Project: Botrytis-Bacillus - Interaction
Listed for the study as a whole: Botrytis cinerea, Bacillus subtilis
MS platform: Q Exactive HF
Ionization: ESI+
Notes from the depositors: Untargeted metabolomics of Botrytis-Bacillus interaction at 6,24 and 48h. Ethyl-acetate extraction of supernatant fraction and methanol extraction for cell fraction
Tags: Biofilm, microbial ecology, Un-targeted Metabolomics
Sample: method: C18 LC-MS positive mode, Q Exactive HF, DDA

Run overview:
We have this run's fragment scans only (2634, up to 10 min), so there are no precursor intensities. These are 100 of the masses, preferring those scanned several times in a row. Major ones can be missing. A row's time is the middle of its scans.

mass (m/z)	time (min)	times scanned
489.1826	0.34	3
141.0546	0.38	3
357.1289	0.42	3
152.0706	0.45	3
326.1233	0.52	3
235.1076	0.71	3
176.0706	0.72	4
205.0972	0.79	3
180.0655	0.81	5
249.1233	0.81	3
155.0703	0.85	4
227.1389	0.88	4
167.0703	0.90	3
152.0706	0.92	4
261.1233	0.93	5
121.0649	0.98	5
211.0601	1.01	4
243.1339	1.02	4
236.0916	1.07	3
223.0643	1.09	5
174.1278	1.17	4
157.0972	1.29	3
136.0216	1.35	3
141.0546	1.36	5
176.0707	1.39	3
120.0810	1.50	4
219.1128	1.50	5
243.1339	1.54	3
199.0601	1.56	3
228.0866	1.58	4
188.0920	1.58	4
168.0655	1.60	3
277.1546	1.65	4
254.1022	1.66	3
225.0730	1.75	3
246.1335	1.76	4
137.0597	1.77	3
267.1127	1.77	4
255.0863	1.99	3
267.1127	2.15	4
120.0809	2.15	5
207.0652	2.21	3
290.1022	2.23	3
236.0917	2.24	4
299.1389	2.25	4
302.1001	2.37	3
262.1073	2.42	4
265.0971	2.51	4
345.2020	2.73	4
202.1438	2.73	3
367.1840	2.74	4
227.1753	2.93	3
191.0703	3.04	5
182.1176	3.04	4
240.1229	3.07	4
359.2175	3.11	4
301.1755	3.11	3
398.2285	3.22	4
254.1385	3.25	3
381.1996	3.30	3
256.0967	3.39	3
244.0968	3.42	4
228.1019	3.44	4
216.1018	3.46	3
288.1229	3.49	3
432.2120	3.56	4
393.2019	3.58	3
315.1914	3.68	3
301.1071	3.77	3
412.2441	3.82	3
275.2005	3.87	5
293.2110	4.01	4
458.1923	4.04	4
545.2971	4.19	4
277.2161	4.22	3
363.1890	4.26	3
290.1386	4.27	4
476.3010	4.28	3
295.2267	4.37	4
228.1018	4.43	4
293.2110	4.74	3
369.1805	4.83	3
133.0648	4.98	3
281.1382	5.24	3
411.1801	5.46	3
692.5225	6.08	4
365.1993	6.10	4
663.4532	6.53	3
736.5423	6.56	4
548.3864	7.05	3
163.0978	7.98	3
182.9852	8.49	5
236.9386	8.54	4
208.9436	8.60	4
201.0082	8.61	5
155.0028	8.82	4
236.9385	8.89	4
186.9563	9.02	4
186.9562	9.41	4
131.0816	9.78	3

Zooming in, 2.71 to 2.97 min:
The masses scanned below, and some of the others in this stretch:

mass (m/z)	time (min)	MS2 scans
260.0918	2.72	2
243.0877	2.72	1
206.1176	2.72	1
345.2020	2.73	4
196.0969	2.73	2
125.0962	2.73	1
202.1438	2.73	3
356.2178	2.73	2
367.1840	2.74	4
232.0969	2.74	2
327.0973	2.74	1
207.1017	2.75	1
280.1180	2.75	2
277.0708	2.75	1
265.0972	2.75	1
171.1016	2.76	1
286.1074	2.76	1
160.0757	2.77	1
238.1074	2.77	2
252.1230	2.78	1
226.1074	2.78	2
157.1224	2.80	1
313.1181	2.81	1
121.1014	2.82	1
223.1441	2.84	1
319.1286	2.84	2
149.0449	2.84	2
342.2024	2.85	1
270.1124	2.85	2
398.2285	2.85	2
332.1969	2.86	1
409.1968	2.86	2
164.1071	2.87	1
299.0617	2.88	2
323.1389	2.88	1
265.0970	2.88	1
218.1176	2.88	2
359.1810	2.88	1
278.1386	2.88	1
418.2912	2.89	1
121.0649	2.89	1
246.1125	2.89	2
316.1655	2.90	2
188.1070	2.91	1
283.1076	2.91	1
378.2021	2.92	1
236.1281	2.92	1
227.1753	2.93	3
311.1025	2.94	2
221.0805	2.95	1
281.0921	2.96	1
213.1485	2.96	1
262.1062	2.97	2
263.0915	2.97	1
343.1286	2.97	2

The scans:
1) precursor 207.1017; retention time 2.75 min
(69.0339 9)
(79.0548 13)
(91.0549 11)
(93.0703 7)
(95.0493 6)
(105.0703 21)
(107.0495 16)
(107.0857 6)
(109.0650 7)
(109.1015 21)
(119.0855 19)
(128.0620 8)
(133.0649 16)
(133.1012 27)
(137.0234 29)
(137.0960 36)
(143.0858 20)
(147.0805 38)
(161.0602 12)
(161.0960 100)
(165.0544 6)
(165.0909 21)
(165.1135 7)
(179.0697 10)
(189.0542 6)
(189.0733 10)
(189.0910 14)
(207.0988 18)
Composition C12H15O3+; not identified further.
Peak assignments:
  m/z 189.0910 C12H13O2+
  m/z 179.0697 C10H11O3+
  m/z 165.0909 C10H13O2+
  m/z 165.0544 C9H9O3+
  m/z 161.0960 C11H13O+
  m/z 161.0602 C10H9O2+
  m/z 147.0805 C10H11O+
  m/z 143.0858 C11H11+
  m/z 137.0960 C9H13O+
  m/z 137.0234 C7H5O3+
  m/z 133.1012 C10H13+
  m/z 133.0649 C9H9O+
  m/z 119.0855 C9H11+
  m/z 109.1015 C8H13+
  m/z 109.0650 C7H9O+
  m/z 107.0857 C8H11+
  m/z 107.0495 C7H7O+
  m/z 105.0703 C8H9+
  m/z 95.0493 C6H7O+
  m/z 93.0703 C7H9+
  m/z 91.0549 C7H7+
  m/z 79.0548 C6H7+
  m/z 69.0339 C4H5O+

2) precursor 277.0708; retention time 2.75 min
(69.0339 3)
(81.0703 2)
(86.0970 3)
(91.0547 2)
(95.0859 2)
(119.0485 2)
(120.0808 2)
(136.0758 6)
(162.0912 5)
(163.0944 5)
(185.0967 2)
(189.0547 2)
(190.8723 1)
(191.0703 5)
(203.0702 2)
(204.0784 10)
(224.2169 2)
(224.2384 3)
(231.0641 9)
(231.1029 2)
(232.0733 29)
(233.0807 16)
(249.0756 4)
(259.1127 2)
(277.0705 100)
Neutral losses: CO to 249.0756, CO2 to 233.0807, C3H2O3 to 191.0703. By mass alone: 91.0547 C7H7+, 86.0970 C5H12N+, 81.0703 C6H9+, 69.0339 C4H5O+. No confident formula. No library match.

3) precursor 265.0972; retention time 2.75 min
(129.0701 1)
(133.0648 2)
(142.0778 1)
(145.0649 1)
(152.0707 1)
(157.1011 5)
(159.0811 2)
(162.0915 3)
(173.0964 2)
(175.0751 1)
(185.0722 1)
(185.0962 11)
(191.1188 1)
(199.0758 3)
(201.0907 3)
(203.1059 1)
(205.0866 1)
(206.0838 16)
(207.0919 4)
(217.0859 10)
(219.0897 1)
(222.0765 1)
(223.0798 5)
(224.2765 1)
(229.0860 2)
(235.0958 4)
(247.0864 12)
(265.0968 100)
Ion C16H13N2O2+, likely [M+H]+ of C16H12N2O2; structure open.

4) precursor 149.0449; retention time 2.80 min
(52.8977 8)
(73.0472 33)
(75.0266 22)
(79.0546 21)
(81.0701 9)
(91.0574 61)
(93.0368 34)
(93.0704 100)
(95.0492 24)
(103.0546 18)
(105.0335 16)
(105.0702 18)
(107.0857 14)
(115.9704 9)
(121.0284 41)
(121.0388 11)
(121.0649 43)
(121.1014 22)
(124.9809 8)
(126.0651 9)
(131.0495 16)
By mass alone: 95.0492 C6H7O+, 79.0546 C6H7+. No confident formula. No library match.

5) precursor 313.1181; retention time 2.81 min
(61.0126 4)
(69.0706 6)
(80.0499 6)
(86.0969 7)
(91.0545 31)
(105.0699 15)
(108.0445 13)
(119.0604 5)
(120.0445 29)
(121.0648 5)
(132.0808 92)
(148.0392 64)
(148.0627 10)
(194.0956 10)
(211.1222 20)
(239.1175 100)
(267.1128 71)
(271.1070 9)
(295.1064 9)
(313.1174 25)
Ion C17H17N2O4+, likely [M+H]+ of C17H16N2O4; structure open.
Peak assignments:
  m/z 313.1174 precursor
  m/z 267.1128 C16H15N2O2+
  m/z 148.0392 C8H6NO2+
  m/z 132.0808 C9H10N+
  m/z 121.0648 C8H9O+
  m/z 120.0445 C7H6NO+
  m/z 119.0604 C7H7N2+
  m/z 108.0445 C6H6NO+
  m/z 105.0699 C8H9+
  m/z 91.0545 C7H7+
  m/z 80.0499 C5H6N+
  m/z 69.0706 C5H9+

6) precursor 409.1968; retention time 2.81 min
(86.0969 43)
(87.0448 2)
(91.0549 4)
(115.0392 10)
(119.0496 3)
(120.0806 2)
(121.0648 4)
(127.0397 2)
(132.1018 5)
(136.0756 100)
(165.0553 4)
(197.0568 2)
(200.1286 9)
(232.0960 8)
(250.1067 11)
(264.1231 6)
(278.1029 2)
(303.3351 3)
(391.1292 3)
Ion C20H29N2O7+, likely [M+H]+ of C20H28N2O7; structure open. Likely class: Carboxylic acids and derivatives.
Peak assignments:
  m/z 264.1231 C14H18NO4+
  m/z 200.1286 C10H18NO3+
  m/z 136.0756 C8H10NO+
  m/z 132.1018 C6H14NO2+
  m/z 115.0392 C5H7O3+
  m/z 86.0969 C5H12N+

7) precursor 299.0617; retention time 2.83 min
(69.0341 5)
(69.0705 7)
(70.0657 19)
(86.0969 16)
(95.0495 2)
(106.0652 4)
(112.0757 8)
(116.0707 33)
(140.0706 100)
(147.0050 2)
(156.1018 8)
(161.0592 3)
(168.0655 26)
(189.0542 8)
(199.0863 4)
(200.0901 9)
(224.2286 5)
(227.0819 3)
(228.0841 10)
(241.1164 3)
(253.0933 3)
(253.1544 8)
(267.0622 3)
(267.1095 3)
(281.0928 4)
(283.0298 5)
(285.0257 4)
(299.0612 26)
Ion formula probably C12H16N2O3PS+. A better scan would help confirm this.

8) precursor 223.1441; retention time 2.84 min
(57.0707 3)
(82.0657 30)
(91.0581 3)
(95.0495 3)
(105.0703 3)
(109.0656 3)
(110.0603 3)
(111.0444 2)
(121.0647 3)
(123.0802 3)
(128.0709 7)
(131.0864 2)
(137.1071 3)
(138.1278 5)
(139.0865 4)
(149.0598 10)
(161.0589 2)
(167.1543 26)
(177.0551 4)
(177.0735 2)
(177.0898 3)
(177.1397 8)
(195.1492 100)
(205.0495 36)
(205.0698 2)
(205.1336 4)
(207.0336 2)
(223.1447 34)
Composition C12H19N2O2+; not identified further. Likely class: Carboxylic acids and derivatives.
Peak assignments:
  m/z 223.1447 precursor
  m/z 205.1336 C12H17N2O+
  m/z 195.1492 C11H19N2O+
  m/z 177.1397 C11H17N2+
  m/z 167.1543 C10H19N2+
  m/z 149.0598 C9H9O2+
  m/z 138.1278 C9H16N+
  m/z 128.0709 C6H10NO2+
  m/z 82.0657 C5H8N+

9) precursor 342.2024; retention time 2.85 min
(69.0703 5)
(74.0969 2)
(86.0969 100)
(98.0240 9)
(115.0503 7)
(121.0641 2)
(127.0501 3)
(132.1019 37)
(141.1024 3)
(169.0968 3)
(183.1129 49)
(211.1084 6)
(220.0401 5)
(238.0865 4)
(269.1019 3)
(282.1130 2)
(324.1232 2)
Ion C16H28N3O5+, likely [M+H]+ of C16H27N3O5; structure open.
Peak assignments:
  m/z 211.1084 C10H15N2O3+
  m/z 183.1129 C9H15N2O2+
  m/z 132.1019 C6H14NO2+
  m/z 115.0503 C4H7N2O2+
  m/z 98.0240 C4H4NO2+
  m/z 86.0969 C5H12N+
  m/z 69.0703 C5H9+
Candidates for C16H27N3O5 [M+H]+, with the chance of each:
  CC(C)CC(NC(=O)C(NC(=O)C1CCC(=O)N1)C(C)C)C(=O)O (in silico) (9%)
  CCC(C)C(NC(=O)C(NC(=O)C1CCC(=O)N1)C(C)C)C(=O)O (in silico) (4%)
  not listed (87%)

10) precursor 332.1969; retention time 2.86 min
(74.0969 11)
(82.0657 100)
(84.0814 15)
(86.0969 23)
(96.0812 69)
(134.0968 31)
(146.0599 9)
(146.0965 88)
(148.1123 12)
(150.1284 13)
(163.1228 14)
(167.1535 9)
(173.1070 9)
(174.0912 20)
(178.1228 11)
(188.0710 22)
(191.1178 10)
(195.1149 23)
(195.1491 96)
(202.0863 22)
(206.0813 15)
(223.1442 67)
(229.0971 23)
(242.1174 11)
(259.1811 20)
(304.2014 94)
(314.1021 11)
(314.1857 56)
Ion C18H26N3O3+, likely [M+H]+ of C18H25N3O3; structure open.
Peak assignments:
  m/z 259.1811 C16H23N2O+
  m/z 242.1174 C15H16NO2+
  m/z 229.0971 C13H13N2O2+
  m/z 223.1442 C12H19N2O2+
  m/z 206.0813 C11H12NO3+
  m/z 202.0863 C12H12NO2+
  m/z 195.1491 C11H19N2O+
  m/z 191.1178 C11H15N2O+
  m/z 188.0710 C11H10NO2+
  m/z 178.1228 C11H16NO+
  m/z 174.0912 C11H12NO+
  m/z 173.1070 C11H13N2+
  m/z 163.1228 C10H15N2+
  m/z 150.1284 C10H16N+
  m/z 148.1123 C10H14N+
  m/z 146.0965 C10H12N+
  m/z 146.0599 C9H8NO+
  m/z 134.0968 C9H12N+
  m/z 96.0812 C6H10N+
  m/z 86.0969 C5H12N+
  m/z 84.0814 C5H10N+
  m/z 82.0657 C5H8N+
  m/z 74.0969 C4H12N+

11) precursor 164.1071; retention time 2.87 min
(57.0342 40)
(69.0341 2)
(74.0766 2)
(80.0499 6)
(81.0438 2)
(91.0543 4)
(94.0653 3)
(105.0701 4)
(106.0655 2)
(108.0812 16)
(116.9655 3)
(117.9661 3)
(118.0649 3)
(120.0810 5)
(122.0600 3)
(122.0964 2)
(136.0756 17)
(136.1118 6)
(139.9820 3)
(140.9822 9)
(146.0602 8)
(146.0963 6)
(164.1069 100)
Ion C10H14NO+, likely [M+H]+ of C10H13NO; structure open.
Peak assignments:
  m/z 164.1069 precursor
  m/z 146.0963 C10H12N+
  m/z 136.1118 C9H14N+
  m/z 136.0756 C8H10NO+
  m/z 122.0964 C8H12N+
  m/z 122.0600 C7H8NO+
  m/z 120.0810 C8H10N+
  m/z 118.0649 C8H8N+
  m/z 108.0812 C7H10N+
  m/z 106.0655 C7H8N+
  m/z 105.0701 C8H9+
  m/z 94.0653 C6H8N+
  m/z 91.0543 C7H7+
  m/z 80.0499 C5H6N+
  m/z 69.0341 C4H5O+
  m/z 57.0342 C3H5O+
Candidates for C10H13NO [M+H]+, with the chance of each:
  5-propionyl-2,3-dihydro-1H-pyrrolizine, CCC(=O)c1ccc2n1CCC2 (41%)
  not listed (59%)

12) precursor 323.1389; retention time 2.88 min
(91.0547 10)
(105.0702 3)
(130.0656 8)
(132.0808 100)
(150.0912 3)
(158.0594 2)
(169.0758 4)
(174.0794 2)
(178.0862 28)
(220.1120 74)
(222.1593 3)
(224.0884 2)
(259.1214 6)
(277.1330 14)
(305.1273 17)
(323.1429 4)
Ion C19H19N2O3+, likely [M+H]+ of C19H18N2O3; structure open.
Peak assignments:
  m/z 323.1429 precursor
  m/z 220.1120 C16H14N+
  m/z 178.0862 C10H12NO2+
  m/z 169.0758 C11H9N2+
  m/z 132.0808 C9H10N+
  m/z 130.0656 C9H8N+
  m/z 91.0547 C7H7+
Candidates for C19H18N2O3 [M+H]+, with the chance of each:
  O=C(CNC(Cc1ccccc1)C(=O)O)c1c[nH]c2ccccc12 (in silico) (19%)
  not listed (81%)

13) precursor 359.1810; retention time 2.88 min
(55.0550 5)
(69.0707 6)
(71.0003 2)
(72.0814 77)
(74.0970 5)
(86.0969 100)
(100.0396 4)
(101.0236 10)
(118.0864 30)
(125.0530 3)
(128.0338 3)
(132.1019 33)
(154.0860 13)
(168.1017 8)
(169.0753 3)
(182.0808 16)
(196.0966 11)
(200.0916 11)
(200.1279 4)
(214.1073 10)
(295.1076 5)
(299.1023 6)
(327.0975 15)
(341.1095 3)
Ion C16H27N2O7+, likely [M+H]+ of C16H26N2O7; structure open. Likely class: Carboxylic acids and derivatives.
Peak assignments:
  m/z 214.1073 C10H16NO4+
  m/z 200.0916 C9H14NO4+
  m/z 196.0966 C10H14NO3+
  m/z 182.0808 C9H12NO3+
  m/z 168.1017 C9H14NO2+
  m/z 154.0860 C8H12NO2+
  m/z 132.1019 C6H14NO2+
  m/z 118.0864 C5H12NO2+
  m/z 101.0236 C4H5O3+
  m/z 86.0969 C5H12N+
  m/z 74.0970 C4H12N+
  m/z 72.0814 C4H10N+
  m/z 69.0707 C5H9+
  m/z 55.0550 C4H7+

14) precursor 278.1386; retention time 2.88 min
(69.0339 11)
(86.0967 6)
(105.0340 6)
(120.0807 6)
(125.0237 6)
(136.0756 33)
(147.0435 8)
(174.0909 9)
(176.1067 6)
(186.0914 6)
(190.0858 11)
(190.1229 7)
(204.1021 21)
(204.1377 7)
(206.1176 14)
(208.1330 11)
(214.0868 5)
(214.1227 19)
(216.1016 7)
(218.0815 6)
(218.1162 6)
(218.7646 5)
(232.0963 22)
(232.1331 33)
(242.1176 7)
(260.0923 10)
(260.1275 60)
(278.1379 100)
Ion C15H20NO4+, likely [M+H]+ of C15H19NO4; structure open.
Peak assignments:
  m/z 278.1379 precursor
  m/z 242.1176 C15H16NO2+
  m/z 232.1331 C14H18NO2+
  m/z 218.0815 C12H12NO3+
  m/z 216.1016 C13H14NO2+
  m/z 214.1227 C14H16NO+
  m/z 214.0868 C13H12NO2+
  m/z 208.1330 C12H18NO2+
  m/z 206.1176 C12H16NO2+
  m/z 204.1021 C12H14NO2+
  m/z 190.1229 C12H16NO+
  m/z 190.0858 C11H12NO2+
  m/z 186.0914 C12H12NO+
  m/z 176.1067 C11H14NO+
  m/z 174.0909 C11H12NO+
  m/z 147.0435 C9H7O2+
  m/z 136.0756 C8H10NO+
  m/z 125.0237 C6H5O3+
  m/z 120.0807 C8H10N+
  m/z 105.0340 C7H5O+
  m/z 86.0967 C5H12N+
  m/z 69.0339 C4H5O+

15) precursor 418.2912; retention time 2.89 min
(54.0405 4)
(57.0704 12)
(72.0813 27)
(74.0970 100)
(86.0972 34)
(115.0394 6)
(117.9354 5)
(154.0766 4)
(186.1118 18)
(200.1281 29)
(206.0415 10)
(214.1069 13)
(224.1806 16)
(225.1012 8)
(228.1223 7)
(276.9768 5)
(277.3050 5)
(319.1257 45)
Ion C20H40N3O6+, likely [M+NH4]+ of C20H36N2O6; structure open.
Peak assignments:
  m/z 206.0415 C5H8N3O6+
  m/z 200.1281 C10H18NO3+
  m/z 115.0394 C5H7O3+
  m/z 86.0972 C5H12N+
  m/z 74.0970 C4H12N+
  m/z 72.0813 C4H10N+
  m/z 57.0704 C4H9+

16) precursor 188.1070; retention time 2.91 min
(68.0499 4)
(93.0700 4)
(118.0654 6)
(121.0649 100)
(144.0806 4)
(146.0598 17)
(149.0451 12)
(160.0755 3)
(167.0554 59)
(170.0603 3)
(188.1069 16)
Tentatively 4-(2-pyrrol-1-ylethyl)phenol, Oc1ccc(CCn2cccc2)cc1 (C12H13NO, [M+H]+).
Peak assignments:
  m/z 188.1069 precursor
  m/z 146.0598 C9H8NO+
  m/z 121.0649 C8H9O+
  m/z 118.0654 C8H8N+
  m/z 93.0700 C7H9+
Candidates for C12H13NO [M+H]+, with the chance of each:
  4-(2-pyrrol-1-ylethyl)phenol, Oc1ccc(CCn2cccc2)cc1 (55%)
  not listed (45%)

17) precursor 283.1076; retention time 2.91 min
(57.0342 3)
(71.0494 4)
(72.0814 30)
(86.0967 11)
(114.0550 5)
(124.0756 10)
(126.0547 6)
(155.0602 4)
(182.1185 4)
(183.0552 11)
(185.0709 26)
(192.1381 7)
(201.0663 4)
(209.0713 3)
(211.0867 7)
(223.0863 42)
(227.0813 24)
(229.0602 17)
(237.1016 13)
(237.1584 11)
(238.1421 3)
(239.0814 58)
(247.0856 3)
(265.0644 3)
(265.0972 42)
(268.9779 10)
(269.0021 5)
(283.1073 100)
Ion C16H15N2O3+, likely [M+H]+ of C16H14N2O3; structure open.
Peak assignments:
  m/z 283.1073 precursor
  m/z 265.0972 C16H13N2O2+
  m/z 239.0814 C14H11N2O2+
  m/z 227.0813 C13H11N2O2+
  m/z 223.0863 C14H11N2O+
  m/z 211.0867 C13H11N2O+
  m/z 209.0713 C13H9N2O+
  m/z 201.0663 C11H9N2O2+
  m/z 185.0709 C11H9N2O+
  m/z 183.0552 C11H7N2O+
  m/z 155.0602 C10H7N2+
  m/z 126.0547 C6H8NO2+
  m/z 124.0756 C7H10NO+
  m/z 114.0550 C5H8NO2+
  m/z 71.0494 C4H7O+
  m/z 57.0342 C3H5O+
Candidates for C16H14N2O3 [M+H]+, with the chance of each:
  CC(=O)CCC(=O)c1nccc2c1[nH]c1c(O)cccc12 (in silico) (12%)
  O=CCCCC(=O)c1nccc2c1[nH]c1ccc(O)cc12 (in silico) (4%)
  CC(=O)CCC(=O)c1nccc2c1[nH]c1ccc(O)cc12 (in silico) (3%)
  not listed (81%)

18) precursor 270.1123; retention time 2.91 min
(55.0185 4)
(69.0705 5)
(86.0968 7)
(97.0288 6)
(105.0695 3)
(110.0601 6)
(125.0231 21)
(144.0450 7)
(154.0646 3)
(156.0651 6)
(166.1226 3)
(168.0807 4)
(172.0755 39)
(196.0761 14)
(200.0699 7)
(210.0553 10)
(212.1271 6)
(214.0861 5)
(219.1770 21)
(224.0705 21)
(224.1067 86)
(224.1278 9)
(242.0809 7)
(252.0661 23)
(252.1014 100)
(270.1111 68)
Neutral losses: H2O to 252.1014, CH2O2 to 224.1067, C2H6O to 224.0705. By mass alone: 110.0601 C6H8NO+, 97.0288 C5H5O2+, 86.0968 C5H12N+. No confident formula. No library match.

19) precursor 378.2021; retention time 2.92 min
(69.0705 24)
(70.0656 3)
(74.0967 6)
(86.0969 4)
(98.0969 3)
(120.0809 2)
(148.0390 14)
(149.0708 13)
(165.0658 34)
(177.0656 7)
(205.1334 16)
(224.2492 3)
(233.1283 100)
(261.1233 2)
Ion C19H28N3O5+, likely [M+H]+ of C19H27N3O5; structure open. Likely class: Carboxylic acids and derivatives.
Peak assignments:
  m/z 233.1283 C13H17N2O2+
  m/z 205.1334 C12H17N2O+
  m/z 177.0656 C9H9N2O2+
  m/z 165.0658 C8H9N2O2+
  m/z 149.0708 C8H9N2O+
  m/z 148.0390 C8H6NO2+
  m/z 74.0967 C4H12N+
  m/z 69.0705 C5H9+

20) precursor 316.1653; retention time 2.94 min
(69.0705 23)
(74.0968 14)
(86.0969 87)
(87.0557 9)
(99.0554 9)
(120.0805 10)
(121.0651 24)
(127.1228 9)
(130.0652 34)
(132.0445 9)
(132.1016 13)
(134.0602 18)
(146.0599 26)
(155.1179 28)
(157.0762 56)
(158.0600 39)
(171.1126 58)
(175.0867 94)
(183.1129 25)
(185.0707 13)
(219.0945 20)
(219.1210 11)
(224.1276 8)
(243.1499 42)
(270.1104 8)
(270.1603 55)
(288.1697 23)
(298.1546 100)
[M+H]+ of C17H21N3O3; a weak lead is CC(C)CC1NC(=O)C2CC3(O)c4ccccc4NC3N2C1=O or something close to it. Likely class: Indoles and derivatives.
Peak assignments:
  m/z 270.1603 C16H20N3O+
  m/z 243.1499 C15H19N2O+
  m/z 185.0707 C11H9N2O+
  m/z 183.1129 C9H15N2O2+
  m/z 175.0867 C10H11N2O+
  m/z 171.1126 C8H15N2O2+
  m/z 158.0600 C10H8NO+
  m/z 157.0762 C10H9N2+
  m/z 155.1179 C8H15N2O+
  m/z 146.0599 C9H8NO+
  m/z 134.0602 C8H8NO+
  m/z 132.1016 C6H14NO2+
  m/z 132.0445 C8H6NO+
  m/z 130.0652 C9H8N+
  m/z 127.1228 C7H15N2+
  m/z 121.0651 C8H9O+
  m/z 120.0805 C8H10N+
  m/z 99.0554 C4H7N2O+
  m/z 87.0557 C3H7N2O+
  m/z 86.0969 C5H12N+
  m/z 74.0968 C4H12N+
  m/z 69.0705 C5H9+

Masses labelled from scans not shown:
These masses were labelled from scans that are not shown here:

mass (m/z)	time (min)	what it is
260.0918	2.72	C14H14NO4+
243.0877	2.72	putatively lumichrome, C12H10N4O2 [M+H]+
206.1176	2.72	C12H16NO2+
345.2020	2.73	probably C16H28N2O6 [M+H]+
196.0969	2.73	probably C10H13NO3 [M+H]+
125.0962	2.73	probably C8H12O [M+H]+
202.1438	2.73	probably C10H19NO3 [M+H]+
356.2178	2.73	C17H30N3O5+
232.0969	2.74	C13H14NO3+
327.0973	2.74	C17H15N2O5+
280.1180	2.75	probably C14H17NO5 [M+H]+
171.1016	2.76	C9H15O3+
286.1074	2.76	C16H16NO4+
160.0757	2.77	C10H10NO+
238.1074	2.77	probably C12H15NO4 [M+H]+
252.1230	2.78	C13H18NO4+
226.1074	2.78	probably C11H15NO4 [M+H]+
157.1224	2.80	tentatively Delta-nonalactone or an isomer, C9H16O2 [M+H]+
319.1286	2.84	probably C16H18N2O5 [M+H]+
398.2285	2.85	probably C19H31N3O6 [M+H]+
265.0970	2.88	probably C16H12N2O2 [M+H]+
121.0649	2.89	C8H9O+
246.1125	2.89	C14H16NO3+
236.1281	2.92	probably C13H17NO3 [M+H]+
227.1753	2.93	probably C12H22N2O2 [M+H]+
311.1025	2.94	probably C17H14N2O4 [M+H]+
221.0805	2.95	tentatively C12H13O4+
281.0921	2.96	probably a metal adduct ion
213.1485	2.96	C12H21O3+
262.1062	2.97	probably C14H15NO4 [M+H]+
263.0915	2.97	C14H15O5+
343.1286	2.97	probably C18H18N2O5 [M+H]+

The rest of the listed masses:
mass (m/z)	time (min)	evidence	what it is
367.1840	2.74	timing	probably [M+Na]+ of the molecule that gives 345.2020 (C16H28N2O6)
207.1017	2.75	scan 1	C12H15O3+
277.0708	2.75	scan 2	unlabelled
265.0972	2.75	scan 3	probably C16H12N2O2 [M+H]+
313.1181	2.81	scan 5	probably C17H16N2O4 [M+H]+
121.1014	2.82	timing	probably [M+H-2H2O]+ of the molecule that gives 157.1224 (tentatively Delta-nonalactone or an isomer)
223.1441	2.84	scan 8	C12H19N2O2+
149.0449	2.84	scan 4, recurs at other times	unlabelled (perhaps background, or a peak's tail)
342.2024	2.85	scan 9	probably C16H27N3O5 [M+H]+
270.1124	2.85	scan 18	unlabelled
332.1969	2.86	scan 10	probably C18H25N3O3 [M+H]+
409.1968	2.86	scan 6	probably C20H28N2O7 [M+H]+
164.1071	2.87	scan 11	probably C10H13NO [M+H]+
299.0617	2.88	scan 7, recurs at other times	tentatively C12H16N2O3PS+ (perhaps background, or a peak's tail)
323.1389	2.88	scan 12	probably C19H18N2O3 [M+H]+
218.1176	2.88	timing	probably [M+H-H2O]+ of the molecule that gives 236.1281 (C13H17NO3)
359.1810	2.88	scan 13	probably C16H26N2O7 [M+H]+
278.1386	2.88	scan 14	probably C15H19NO4 [M+H]+
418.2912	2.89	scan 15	probably C20H36N2O6 [M+NH4]+
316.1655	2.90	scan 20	tentatively CC(C)CC1NC(=O)C2CC3(O)c4ccccc4NC3N2C1=O or an isomer, C17H21N3O3 [M+H]+
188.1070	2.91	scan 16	tentatively 4-(2-pyrrol-1-ylethyl)phenol, C12H13NO [M+H]+
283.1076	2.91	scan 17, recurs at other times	probably C16H14N2O3 [M+H]+ (perhaps background, or a peak's tail)
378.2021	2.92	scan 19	probably C19H27N3O5 [M+H]+

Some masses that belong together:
- At 2.73 min, 2 masses probably come from one molecule, C16H28N2O6: 345.2020 [M+H]+ and 367.1840 [M+Na]+.
- At 2.80 min, 2 masses probably come from one molecule, tentatively Delta-nonalactone or an isomer (C9H16O2): 157.1224 [M+H]+ and 121.1014 [M+H-2H2O]+.
- At 2.92 min, 2 masses probably come from one molecule, C13H17NO3: 236.1281 [M+H]+ and 218.1176 [M+H-H2O]+.